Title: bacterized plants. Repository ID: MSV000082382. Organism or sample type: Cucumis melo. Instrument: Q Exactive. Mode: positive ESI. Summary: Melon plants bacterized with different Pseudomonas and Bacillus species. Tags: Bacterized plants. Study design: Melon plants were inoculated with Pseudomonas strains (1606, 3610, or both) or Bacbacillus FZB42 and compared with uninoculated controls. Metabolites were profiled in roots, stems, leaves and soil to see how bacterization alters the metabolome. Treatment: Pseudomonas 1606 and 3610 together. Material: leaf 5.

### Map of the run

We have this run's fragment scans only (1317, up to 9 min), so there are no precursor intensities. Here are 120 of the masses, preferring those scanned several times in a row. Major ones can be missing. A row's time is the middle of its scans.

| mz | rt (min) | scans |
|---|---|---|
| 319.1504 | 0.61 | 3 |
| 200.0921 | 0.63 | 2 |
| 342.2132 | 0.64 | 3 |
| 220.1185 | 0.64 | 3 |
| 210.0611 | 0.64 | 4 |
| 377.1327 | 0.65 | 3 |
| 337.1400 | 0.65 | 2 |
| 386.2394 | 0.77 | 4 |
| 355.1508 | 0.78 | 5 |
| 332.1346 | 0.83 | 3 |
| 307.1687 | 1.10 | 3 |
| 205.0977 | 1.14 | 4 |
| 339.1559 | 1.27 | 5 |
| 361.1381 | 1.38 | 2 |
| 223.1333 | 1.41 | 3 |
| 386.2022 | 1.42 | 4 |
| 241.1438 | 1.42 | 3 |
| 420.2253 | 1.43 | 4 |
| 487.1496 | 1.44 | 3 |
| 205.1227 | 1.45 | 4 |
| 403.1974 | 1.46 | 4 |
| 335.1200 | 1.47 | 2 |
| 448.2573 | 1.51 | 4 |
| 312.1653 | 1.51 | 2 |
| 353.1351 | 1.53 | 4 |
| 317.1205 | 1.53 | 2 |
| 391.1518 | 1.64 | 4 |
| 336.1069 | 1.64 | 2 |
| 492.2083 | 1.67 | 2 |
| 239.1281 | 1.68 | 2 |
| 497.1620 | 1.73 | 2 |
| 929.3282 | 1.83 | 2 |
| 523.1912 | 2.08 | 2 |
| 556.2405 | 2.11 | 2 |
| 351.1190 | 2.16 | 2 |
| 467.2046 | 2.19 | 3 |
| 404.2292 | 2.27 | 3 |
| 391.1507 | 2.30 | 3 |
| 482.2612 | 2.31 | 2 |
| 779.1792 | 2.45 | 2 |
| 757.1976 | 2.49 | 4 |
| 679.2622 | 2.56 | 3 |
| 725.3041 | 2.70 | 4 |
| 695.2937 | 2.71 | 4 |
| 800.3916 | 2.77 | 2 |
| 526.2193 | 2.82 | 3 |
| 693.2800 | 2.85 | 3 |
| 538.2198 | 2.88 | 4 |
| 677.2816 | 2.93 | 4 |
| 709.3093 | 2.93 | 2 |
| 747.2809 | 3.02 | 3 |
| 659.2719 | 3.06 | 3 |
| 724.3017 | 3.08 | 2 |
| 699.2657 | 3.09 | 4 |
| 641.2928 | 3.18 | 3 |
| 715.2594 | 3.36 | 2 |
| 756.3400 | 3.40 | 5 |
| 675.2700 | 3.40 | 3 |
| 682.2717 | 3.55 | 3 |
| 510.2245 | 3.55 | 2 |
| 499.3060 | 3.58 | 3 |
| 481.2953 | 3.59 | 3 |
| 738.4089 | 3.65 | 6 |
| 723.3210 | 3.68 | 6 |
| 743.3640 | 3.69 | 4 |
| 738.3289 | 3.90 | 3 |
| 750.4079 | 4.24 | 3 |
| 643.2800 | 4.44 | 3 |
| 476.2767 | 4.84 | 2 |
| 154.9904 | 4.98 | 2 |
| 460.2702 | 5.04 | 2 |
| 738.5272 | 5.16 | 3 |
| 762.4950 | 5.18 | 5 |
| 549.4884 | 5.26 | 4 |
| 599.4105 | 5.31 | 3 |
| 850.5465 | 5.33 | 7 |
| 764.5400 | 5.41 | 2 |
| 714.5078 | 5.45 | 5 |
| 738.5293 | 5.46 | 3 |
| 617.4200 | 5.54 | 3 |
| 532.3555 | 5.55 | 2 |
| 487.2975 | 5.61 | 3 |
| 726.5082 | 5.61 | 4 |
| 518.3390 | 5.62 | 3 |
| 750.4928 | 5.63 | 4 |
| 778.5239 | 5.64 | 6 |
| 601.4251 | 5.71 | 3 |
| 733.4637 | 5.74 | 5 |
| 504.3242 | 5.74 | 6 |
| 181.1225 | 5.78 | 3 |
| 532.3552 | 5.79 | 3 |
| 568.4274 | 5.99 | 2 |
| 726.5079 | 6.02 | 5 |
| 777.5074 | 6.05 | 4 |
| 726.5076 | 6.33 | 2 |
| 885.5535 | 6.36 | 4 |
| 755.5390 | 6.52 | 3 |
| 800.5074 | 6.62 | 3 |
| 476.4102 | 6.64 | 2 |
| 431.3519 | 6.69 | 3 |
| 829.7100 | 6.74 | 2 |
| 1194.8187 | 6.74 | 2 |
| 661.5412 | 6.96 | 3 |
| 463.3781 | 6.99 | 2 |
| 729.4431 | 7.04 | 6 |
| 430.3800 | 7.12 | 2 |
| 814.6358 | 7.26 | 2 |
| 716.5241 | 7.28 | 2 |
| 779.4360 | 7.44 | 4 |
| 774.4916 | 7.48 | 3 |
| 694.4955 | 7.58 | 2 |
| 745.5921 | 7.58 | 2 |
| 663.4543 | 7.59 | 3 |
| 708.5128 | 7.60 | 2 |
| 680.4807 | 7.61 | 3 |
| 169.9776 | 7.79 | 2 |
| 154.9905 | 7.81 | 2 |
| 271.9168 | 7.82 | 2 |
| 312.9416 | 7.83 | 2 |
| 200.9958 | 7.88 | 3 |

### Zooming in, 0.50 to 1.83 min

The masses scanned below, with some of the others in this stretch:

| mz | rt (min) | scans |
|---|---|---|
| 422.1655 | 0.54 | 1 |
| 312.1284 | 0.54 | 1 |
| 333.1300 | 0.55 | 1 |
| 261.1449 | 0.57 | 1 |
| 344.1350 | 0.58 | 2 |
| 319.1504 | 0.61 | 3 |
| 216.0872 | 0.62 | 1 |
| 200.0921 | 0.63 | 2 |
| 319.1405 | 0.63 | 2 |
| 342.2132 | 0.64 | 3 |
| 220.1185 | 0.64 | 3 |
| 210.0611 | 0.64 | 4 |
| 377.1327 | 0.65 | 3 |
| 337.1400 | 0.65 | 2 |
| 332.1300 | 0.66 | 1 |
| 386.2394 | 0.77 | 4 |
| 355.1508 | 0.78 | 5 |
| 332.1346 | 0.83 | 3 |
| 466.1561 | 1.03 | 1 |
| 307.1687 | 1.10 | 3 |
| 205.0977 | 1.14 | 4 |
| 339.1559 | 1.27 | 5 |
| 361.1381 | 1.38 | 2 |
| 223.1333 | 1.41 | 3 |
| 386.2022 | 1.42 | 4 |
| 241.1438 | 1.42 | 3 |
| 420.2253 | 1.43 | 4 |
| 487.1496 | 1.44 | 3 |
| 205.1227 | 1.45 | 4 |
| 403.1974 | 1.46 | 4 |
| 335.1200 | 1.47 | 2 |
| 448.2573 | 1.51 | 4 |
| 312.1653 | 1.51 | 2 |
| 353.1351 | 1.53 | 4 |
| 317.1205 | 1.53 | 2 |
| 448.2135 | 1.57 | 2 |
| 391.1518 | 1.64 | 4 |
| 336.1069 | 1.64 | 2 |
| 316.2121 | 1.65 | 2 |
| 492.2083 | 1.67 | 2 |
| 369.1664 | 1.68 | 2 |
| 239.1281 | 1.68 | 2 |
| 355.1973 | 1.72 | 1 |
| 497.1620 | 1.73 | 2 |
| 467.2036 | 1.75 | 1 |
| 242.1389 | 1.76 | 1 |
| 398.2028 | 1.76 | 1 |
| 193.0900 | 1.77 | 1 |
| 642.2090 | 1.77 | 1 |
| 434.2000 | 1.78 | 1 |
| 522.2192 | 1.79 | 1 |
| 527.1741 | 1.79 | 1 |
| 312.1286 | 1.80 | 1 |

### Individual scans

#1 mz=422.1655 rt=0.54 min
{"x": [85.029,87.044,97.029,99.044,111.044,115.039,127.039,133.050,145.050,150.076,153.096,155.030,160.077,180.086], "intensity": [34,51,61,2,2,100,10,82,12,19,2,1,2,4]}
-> C17H28NO11+; most likely C17H24O11 as [M+NH4]+. No structure assigned. Likely class: Organooxygen compounds.
Possible structures for C17H24O11 [M+NH4]+ (probability): 48% OCC1(O)COC(OCC2OC(Oc3ccc(O)cc3)C(O)C(O)C2O)C1O; 9% OCC1OC(Oc2ccc(O)cc2)C(OC2OCC(O)(CO)C2O)C(O)C1O; 8% OCC1(O)COC(OCC2OC(Oc3ccccc3O)C(O)C(O)C2O)C1O; 35% something else
Peak formulas, by exact mass: 85.029 C4H5O2+; 87.044 C4H7O2+; 97.029 C5H5O2+; 115.039 C5H7O3+; 127.039 C6H7O3+; 133.050 C5H9O4+; 145.050 C6H9O4+; 150.076 C5H12NO4+

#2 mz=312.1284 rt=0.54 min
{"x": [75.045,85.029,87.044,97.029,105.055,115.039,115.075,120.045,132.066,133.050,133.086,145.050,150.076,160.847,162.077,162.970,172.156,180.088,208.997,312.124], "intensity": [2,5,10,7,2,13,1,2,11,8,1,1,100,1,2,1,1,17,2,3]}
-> Precursor ion composition C11H22NO9+; no structure assigned.
Peak formulas, by exact mass: 85.029 C4H5O2+; 87.044 C4H7O2+; 97.029 C5H5O2+; 115.039 C5H7O3+; 133.050 C5H9O4+; 150.076 C5H12NO4+; 180.088 C6H14NO5+

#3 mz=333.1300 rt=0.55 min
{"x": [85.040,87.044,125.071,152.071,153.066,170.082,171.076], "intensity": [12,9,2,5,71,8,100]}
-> Ion C13H21N2O8+; neutral C13H20N2O8, RDBE 5; structure open.
Peak formulas, by exact mass: 85.040 C3H5N2O+; 87.044 C4H7O2+; 152.071 C8H10NO2+; 153.066 C7H9N2O2+; 170.082 C8H12NO3+; 171.076 C7H11N2O3+

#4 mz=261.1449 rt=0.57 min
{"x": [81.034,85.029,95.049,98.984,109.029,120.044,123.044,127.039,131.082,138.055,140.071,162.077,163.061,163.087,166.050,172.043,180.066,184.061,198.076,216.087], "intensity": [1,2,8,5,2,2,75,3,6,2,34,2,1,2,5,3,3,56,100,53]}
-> Ion formula C11H21N2O5+; adduct and structure open.
Peak formulas, by exact mass: 95.049 C6H7O+; 123.044 C7H7O2+; 131.082 C5H11N2O2+; 140.071 C7H10NO2+; 166.050 C8H8NO3+; 184.061 C8H10NO4+; 198.076 C9H12NO4+; 216.087 C9H14NO5+ (loss of C2H7N)

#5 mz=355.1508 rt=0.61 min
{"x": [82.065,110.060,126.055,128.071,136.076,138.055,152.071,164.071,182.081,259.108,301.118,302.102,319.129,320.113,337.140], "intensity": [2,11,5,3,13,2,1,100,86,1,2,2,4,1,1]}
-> Tentative composition C16H23N2O7+. Another ion of the same compound would help confirm this.
Peak formulas, by exact mass: 110.060 C6H8NO+; 126.055 C6H8NO2+; 136.076 C8H10NO+; 164.071 C9H10NO2+; 182.081 C9H12NO3+; 319.129 C16H19N2O5+ (loss of 2 H2O)

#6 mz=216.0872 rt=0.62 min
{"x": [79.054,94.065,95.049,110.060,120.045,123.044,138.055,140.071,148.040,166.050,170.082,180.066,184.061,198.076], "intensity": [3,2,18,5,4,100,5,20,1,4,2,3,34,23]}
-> Ion formula C9H14NO5+; adduct and structure open.
Peak formulas, by exact mass: 95.049 C6H7O+; 110.060 C6H8NO+; 123.044 C7H7O2+ (loss of C2H7NO3); 138.055 C7H8NO2+ (loss of C2H6O3); 140.071 C7H10NO2+ (loss of C2H4O3); 166.050 C8H8NO3+; 184.061 C8H10NO4+ (loss of CH4O); 198.076 C9H12NO4+ (loss of H2O)

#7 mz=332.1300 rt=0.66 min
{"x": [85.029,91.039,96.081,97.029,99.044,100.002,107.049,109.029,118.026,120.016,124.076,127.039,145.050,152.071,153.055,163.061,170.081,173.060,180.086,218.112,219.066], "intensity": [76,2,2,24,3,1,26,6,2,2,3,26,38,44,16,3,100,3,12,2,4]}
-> Fragments with one fitting formula: 170.081 C8H12NO3+, 153.055 C8H9O3+, 152.071 C8H10NO2+, 145.050 C6H9O4+, 127.039 C6H7O3+, 109.029 C6H5O2+, 107.049 C7H7O+, 97.029 C5H5O2+, 85.029 C4H5O2+.

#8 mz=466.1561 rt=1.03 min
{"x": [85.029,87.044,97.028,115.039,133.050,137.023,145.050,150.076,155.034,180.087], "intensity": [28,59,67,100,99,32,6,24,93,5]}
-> Ion formula C18H28NO13+; adduct and structure open.
Peak formulas, by exact mass: 85.029 C4H5O2+; 87.044 C4H7O2+; 97.028 C5H5O2+; 115.039 C5H7O3+; 133.050 C5H9O4+; 137.023 C7H5O3+; 145.050 C6H9O4+; 150.076 C5H12NO4+; 155.034 C7H7O4+; 180.087 C6H14NO5+

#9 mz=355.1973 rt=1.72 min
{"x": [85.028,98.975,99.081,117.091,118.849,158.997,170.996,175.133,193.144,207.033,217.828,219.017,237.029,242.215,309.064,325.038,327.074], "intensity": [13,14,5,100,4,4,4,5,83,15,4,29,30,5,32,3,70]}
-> C15H31O9+; most likely C15H30O9 as [M+H]+. No structure assigned.
Peak formulas, by exact mass: 85.028 C4H5O2+; 99.081 C6H11O+; 117.091 C6H13O2+; 175.133 C9H19O3+; 193.144 C9H21O4+

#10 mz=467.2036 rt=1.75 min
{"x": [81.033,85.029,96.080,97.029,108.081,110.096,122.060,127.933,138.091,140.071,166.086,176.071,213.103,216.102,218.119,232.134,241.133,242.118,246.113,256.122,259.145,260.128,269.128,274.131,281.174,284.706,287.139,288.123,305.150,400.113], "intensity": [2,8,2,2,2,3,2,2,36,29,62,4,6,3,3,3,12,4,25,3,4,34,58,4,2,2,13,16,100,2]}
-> Tentative composition C22H31N2O9+.
Peak formulas, by exact mass: 85.029 C4H5O2+; 138.091 C8H12NO+; 140.071 C7H10NO2+; 166.086 C9H12NO2+; 176.071 C10H10NO2+; 213.103 C13H13N2O+; 241.133 C15H17N2O+; 246.113 C14H16NO3+; 260.128 C15H18NO3+; 269.128 C16H17N2O2+; 287.139 C16H19N2O3+; 288.123 C16H18NO4+; 305.150 C16H21N2O4+

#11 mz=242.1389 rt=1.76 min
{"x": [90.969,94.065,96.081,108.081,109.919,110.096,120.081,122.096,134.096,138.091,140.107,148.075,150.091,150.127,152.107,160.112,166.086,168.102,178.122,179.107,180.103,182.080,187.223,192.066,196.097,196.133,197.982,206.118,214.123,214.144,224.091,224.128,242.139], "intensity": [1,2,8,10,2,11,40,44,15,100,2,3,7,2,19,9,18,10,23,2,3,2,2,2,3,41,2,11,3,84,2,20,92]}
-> C12H20NO4+; most likely C12H19NO4 as [M+H]+. No structure assigned.
Peak formulas, by exact mass: 96.081 C6H10N+; 108.081 C7H10N+; 110.096 C7H12N+; 120.081 C8H10N+; 122.096 C8H12N+; 134.096 C9H12N+; 138.091 C8H12NO+; 150.091 C9H12NO+ (loss of C3H8O3); 152.107 C9H14NO+ (loss of C3H6O3); 160.112 C11H14N+; 166.086 C9H12NO2+ (loss of C3H8O2); 168.102 C9H14NO2+ (loss of C3H6O2); 178.122 C11H16NO+ (loss of CH2O2 + H2O); 196.133 C11H18NO2+ (loss of CH2O2); 206.118 C12H16NO2+ (loss of 2 H2O); 214.144 C11H20NO3+ (loss of CO); 224.128 C12H18NO3+ (loss of H2O); 242.139 C12H20NO4+ precursor

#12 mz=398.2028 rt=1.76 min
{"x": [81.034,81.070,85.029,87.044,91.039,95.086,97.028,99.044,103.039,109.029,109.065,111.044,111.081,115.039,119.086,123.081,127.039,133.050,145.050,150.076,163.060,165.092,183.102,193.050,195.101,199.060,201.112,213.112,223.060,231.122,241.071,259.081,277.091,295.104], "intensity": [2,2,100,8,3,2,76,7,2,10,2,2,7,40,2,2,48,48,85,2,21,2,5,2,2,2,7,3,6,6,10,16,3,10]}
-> [M+NH4]+ of C16H28O10; a weak lead is C=C(C)CCOC1OC(COC2OCC(O)C(O)C2O)C(O)C(O)C1O or something close to it. Likely class: Fatty Acyls.
Possible structures for C16H28O10 [M+NH4]+ (probability): 8% C=C(C)CCOC1OC(COC2OCC(O)C(O)C2O)C(O)C(O)C1O; 5% C=C(C)CCOC1OC(COC2OC(CO)C(O)C2O)C(O)C(O)C1O; 5% CCC=CCOC1OC(COC2OCC(O)C(O)C2O)C(O)C(O)C1O; 82% something else
Peak formulas, by exact mass: 85.029 C4H5O2+; 87.044 C4H7O2+; 97.028 C5H5O2+; 99.044 C5H7O2+; 109.029 C6H5O2+; 111.081 C7H11O+; 115.039 C5H7O3+; 127.039 C6H7O3+; 133.050 C5H9O4+; 145.050 C6H9O4+; 163.060 C6H11O5+; 183.102 C10H15O3+; 201.112 C10H17O4+; 231.122 C11H19O5+

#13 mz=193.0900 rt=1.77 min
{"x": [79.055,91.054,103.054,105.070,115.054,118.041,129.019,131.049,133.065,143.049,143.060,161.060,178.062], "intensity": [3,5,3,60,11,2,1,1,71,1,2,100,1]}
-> Unknown.

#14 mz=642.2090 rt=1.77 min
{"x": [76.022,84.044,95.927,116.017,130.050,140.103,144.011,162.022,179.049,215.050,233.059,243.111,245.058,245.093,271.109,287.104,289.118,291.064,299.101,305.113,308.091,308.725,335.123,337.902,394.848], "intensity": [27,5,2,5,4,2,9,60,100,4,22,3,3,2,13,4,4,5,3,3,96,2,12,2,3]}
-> Tentative composition C26H36N5O12S+. Likely class: Carboxylic acids and derivatives.
Peak formulas, by exact mass: 76.022 C2H6NS+; 84.044 C4H6NO+; 116.017 C4H6NOS+; 130.050 C5H8NO3+; 144.011 C5H6NO2S+; 162.022 C5H8NO3S+; 271.109 C15H15N2O3+; 291.064 C10H15N2O6S+

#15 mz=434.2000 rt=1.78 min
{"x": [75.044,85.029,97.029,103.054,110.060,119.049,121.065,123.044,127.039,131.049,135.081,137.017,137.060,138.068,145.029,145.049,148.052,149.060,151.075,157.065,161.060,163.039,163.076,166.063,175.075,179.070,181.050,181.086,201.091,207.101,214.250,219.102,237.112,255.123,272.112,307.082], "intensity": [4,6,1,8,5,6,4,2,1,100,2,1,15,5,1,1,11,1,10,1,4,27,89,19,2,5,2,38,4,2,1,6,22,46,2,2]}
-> Tentative formulas, best first: C23H32NO5S+, score 0.74; C17H33NNaO10+, score 0.21. The first would be C23H31NO5S as [M+H]+. Under C23H32NO5S+: assigned ions: 255.123 C13H19O5+, 237.112 C13H17O4+, 219.102 C13H15O3+, 201.091 C13H13O2+, 181.086 C10H13O3+, 179.070 C10H11O3+, 163.076 C10H11O2+, 163.039 C9H7O3+, 161.060 C10H9O2+, 151.075 C9H11O2+, 137.060 C8H9O2+, 131.049 C9H7O+, 119.049 C8H7O+, 110.060 C6H8NO+, 103.054 C8H7+, 85.029 C4H5O2+, 75.044 C3H7O2+.

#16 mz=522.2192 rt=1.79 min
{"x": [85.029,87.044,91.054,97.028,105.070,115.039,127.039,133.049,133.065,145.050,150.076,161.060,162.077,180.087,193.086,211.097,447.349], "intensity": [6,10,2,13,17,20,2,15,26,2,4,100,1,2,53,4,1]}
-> C22H36NO13+; most likely C22H32O13 as [M+NH4]+. No structure assigned. Likely class: Organooxygen compounds.
Possible structures for C22H32O13 [M+NH4]+ (probability): 28% Tinosinen, COc1cc(C=CCO)cc(OC)c1OC1OC(CO)C(O)C(OC2OCC(O)(CO)C2O)C1O; 19% COc1cc(C=CCO)cc(OC)c1OC1OC(CO)C(O)C(O)C1OC1OCC(O)(CO)C1O; 5% COc1cc(C=CCO)cc(OC2OC(CO)C(O)C(O)C2OC2OCC(O)(CO)C2O)c1OC; 5% COc1cc(C=CCO)cc(OC)c1OC1OCC(O)(COC2OC(CO)C(O)C(O)C2O)C1O; 5% COc1cc(C=CCO)cc(OC)c1OC1OC(COC2OCC(O)(CO)C2O)C(O)C(O)C1O; 38% something else
Peak formulas, by exact mass: 85.029 C4H5O2+; 87.044 C4H7O2+; 97.028 C5H5O2+; 105.070 C8H9+; 115.039 C5H7O3+; 133.049 C5H9O4+; 133.065 C9H9O+; 150.076 C5H12NO4+; 161.060 C10H9O2+; 193.086 C11H13O3+

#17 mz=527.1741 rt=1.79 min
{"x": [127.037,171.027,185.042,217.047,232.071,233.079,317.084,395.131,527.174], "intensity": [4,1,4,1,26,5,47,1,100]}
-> Comes out with scan 16, and together they fit one molecule, C22H32O13, as [M+NH4]+ there and [M+Na]+ here. The ion is then C22H32NaO13+.
Peak formulas, by exact mass: 127.037 C4H8NaO3+; 185.042 C6H10NaO5+; 232.071 C11H13NaO4+•; 233.079 C11H14NaO4+; 317.084 C11H18NaO9+; 527.174 C22H32NaO13+ precursor

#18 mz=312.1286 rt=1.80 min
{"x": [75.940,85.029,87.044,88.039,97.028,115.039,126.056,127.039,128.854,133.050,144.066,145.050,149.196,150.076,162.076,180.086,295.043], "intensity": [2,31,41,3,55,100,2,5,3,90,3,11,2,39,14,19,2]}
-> Losses from the precursor: C5H8O4 to 180.086, C6H10O5 to 150.076. Fragments with one fitting formula: 162.076 C6H12NO4+, 150.076 C5H12NO4+, 145.050 C6H9O4+, 133.050 C5H9O4+, 115.039 C5H7O3+, 97.028 C5H5O2+, 87.044 C4H7O2+, 85.029 C4H5O2+.

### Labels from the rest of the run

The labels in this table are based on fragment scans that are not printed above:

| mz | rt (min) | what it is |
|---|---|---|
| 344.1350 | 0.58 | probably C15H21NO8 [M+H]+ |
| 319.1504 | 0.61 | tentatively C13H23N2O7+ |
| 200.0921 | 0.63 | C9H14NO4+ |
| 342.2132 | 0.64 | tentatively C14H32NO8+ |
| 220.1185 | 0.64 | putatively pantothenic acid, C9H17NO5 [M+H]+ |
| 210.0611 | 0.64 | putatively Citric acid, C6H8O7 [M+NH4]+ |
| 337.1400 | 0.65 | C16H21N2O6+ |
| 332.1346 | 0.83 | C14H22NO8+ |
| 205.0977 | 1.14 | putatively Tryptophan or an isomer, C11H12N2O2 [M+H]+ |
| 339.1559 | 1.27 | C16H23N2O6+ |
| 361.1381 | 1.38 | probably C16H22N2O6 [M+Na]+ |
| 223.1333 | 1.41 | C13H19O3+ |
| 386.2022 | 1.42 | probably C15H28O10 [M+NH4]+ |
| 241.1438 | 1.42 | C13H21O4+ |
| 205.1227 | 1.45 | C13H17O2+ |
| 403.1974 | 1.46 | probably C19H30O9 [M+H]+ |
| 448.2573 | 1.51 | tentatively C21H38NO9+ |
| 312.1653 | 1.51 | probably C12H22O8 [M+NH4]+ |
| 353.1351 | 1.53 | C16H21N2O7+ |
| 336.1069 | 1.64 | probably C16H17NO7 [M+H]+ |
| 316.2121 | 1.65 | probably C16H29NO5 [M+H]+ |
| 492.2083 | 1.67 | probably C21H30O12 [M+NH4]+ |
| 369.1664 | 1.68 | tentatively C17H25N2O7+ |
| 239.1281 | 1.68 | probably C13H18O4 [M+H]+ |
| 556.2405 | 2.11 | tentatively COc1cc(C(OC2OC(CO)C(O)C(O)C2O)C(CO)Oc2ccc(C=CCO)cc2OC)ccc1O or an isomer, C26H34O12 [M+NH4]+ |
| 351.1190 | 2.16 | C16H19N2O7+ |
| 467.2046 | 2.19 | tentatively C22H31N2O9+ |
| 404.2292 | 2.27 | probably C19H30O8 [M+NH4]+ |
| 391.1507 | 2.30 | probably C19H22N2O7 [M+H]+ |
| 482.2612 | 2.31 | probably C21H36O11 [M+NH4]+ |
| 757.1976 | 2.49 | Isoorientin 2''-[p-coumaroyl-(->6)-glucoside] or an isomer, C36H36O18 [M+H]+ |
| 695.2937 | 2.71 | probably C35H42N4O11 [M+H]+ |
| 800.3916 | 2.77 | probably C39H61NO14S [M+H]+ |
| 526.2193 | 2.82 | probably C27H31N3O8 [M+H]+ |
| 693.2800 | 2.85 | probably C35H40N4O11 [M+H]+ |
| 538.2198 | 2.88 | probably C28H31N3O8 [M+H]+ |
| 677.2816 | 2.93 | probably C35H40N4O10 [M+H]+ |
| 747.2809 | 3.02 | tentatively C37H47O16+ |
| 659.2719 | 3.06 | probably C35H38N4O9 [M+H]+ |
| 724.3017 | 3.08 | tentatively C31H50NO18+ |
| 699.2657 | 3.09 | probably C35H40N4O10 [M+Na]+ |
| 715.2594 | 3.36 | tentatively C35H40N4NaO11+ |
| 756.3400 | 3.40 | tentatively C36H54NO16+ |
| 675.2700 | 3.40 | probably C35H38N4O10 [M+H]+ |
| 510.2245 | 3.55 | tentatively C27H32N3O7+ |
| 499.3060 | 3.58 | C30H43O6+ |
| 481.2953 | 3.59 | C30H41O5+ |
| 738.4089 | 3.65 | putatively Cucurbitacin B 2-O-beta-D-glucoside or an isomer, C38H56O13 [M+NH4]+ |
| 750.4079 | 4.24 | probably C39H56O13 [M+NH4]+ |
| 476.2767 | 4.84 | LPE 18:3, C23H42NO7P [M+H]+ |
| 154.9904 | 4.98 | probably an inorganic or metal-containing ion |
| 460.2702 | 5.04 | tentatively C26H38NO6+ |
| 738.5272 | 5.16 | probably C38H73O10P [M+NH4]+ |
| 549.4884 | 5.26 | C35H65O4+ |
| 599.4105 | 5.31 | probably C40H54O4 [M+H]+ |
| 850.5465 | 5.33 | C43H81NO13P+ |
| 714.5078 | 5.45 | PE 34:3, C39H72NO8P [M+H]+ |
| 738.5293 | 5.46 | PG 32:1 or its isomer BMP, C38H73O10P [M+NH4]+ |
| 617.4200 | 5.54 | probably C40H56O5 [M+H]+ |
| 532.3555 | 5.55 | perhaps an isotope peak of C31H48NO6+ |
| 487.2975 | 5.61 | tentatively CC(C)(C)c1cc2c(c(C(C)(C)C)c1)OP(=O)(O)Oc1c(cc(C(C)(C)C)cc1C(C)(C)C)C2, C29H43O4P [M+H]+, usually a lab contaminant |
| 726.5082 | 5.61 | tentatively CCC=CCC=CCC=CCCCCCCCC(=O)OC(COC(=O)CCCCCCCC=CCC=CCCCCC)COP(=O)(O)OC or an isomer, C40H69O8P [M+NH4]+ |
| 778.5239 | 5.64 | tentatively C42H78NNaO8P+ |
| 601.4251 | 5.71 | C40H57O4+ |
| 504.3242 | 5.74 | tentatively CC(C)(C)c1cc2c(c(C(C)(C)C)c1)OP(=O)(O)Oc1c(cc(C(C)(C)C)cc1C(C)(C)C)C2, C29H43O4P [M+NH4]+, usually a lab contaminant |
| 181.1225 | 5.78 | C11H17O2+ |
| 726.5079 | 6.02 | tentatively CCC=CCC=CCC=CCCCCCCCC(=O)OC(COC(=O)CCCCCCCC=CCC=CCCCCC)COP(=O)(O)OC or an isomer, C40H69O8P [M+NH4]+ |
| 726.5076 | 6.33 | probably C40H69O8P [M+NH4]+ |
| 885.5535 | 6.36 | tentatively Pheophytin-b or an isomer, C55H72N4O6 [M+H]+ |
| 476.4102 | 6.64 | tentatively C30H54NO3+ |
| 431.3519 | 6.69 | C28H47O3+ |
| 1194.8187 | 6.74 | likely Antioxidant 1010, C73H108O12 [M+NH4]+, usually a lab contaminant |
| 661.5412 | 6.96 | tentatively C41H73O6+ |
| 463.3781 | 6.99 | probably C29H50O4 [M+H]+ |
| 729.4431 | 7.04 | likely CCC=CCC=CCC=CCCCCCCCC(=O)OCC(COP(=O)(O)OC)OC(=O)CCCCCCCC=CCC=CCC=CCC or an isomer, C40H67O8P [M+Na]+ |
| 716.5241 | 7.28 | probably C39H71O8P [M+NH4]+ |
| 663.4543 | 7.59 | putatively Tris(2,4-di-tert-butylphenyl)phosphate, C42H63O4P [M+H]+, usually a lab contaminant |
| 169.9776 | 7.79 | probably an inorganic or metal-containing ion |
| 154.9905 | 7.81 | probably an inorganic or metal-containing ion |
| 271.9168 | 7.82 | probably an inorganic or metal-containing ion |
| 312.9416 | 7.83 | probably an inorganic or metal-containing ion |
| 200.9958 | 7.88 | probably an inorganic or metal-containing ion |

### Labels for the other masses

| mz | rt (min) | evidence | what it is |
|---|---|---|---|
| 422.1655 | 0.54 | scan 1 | probably C17H24O11 [M+NH4]+ |
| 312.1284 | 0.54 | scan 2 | C11H22NO9+ |
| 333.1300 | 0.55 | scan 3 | C13H21N2O8+ |
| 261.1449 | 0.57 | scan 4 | C11H21N2O5+ |
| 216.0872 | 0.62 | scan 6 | C9H14NO5+ |
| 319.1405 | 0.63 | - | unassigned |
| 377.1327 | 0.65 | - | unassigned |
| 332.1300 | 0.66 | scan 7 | unassigned |
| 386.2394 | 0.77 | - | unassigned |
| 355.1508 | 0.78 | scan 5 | tentatively C16H23N2O7+ |
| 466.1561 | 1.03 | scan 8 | C18H28NO13+ |
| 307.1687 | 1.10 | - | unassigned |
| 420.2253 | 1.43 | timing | probably [M+NH4]+ of the molecule that gives 403.1974 (C19H30O9) |
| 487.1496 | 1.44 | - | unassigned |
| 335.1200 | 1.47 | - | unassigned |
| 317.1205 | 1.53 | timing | probably [M+Na]+ of the molecule that gives 312.1653 (C12H22O8) |
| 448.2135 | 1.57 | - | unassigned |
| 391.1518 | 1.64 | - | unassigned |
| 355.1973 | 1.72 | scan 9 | probably C15H30O9 [M+H]+ |
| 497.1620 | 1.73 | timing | probably [M+Na]+ of the molecule that gives 492.2083 (C21H30O12) |
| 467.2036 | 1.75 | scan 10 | tentatively C22H31N2O9+ |
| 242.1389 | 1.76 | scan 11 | probably C12H19NO4 [M+H]+ |
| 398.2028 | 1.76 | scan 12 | tentatively C=C(C)CCOC1OC(COC2OCC(O)C(O)C2O)C(O)C(O)C1O or an isomer, C16H28O10 [M+NH4]+ |
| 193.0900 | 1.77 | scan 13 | unassigned |
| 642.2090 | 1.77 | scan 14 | tentatively C26H36N5O12S+ |
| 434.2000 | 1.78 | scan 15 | unassigned |
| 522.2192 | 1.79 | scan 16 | probably C22H32O13 [M+NH4]+ |
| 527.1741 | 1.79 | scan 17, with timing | probably [M+Na]+ of the molecule that gives 522.2192 (C22H32O13) |
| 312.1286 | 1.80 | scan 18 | unassigned |
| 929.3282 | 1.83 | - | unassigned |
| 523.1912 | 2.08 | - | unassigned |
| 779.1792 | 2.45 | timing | probably [M+Na]+ of the molecule that gives 757.1976 (C36H36O18) |
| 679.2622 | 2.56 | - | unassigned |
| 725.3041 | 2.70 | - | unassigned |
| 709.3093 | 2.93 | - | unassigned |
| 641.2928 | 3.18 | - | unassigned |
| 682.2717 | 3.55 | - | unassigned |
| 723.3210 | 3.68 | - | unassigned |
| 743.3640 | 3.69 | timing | probably [M+Na]+ of the molecule that gives 738.4089 (putatively Cucurbitacin B 2-O-beta-D-glucoside or an isomer) |
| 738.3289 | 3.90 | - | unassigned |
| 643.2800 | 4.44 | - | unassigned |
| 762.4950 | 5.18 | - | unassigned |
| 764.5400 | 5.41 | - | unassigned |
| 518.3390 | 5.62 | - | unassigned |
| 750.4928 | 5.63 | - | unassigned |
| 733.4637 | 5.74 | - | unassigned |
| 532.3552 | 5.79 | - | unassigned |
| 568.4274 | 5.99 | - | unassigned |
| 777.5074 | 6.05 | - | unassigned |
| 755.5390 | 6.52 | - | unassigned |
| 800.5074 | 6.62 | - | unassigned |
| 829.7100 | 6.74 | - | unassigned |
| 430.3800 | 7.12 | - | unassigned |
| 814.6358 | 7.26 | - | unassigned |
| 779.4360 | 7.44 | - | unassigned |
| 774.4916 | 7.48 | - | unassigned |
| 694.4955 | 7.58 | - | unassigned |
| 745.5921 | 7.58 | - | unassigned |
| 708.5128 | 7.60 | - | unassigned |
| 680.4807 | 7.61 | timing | probably [M+NH4]+ of the molecule that gives 663.4543 (putatively Tris(2,4-di-tert-butylphenyl)phosphate), usually a lab contaminant |

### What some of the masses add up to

- At 1.46 min, 2 masses probably come from one molecule, C19H30O9: 403.1974 [M+H]+ and 420.2253 [M+NH4]+.
- At 1.51 min, 2 masses probably come from one molecule, C12H22O8: 312.1653 [M+NH4]+ and 317.1205 [M+Na]+.
- At 1.67 min, 2 masses probably come from one molecule, C21H30O12: 492.2083 [M+NH4]+ and 497.1620 [M+Na]+.
- At 1.79 min, 2 masses probably come from one molecule, C22H32O13: 522.2192 [M+NH4]+ and 527.1741 [M+Na]+.
- At 2.49 min, 2 masses probably come from one molecule, Isoorientin 2''-[p-coumaroyl-(->6)-glucoside] or an isomer (C36H36O18): 757.1976 [M+H]+ and 779.1792 [M+Na]+.
- At 3.65 min, 2 masses probably come from one molecule, putatively Cucurbitacin B 2-O-beta-D-glucoside or an isomer (C38H56O13): 738.4089 [M+NH4]+ and 743.3640 [M+Na]+.
- At 7.59 min, 2 masses probably come from one molecule, putatively Tris(2,4-di-tert-butylphenyl)phosphate (C42H63O4P), usually a lab contaminant: 663.4543 [M+H]+ and 680.4807 [M+NH4]+.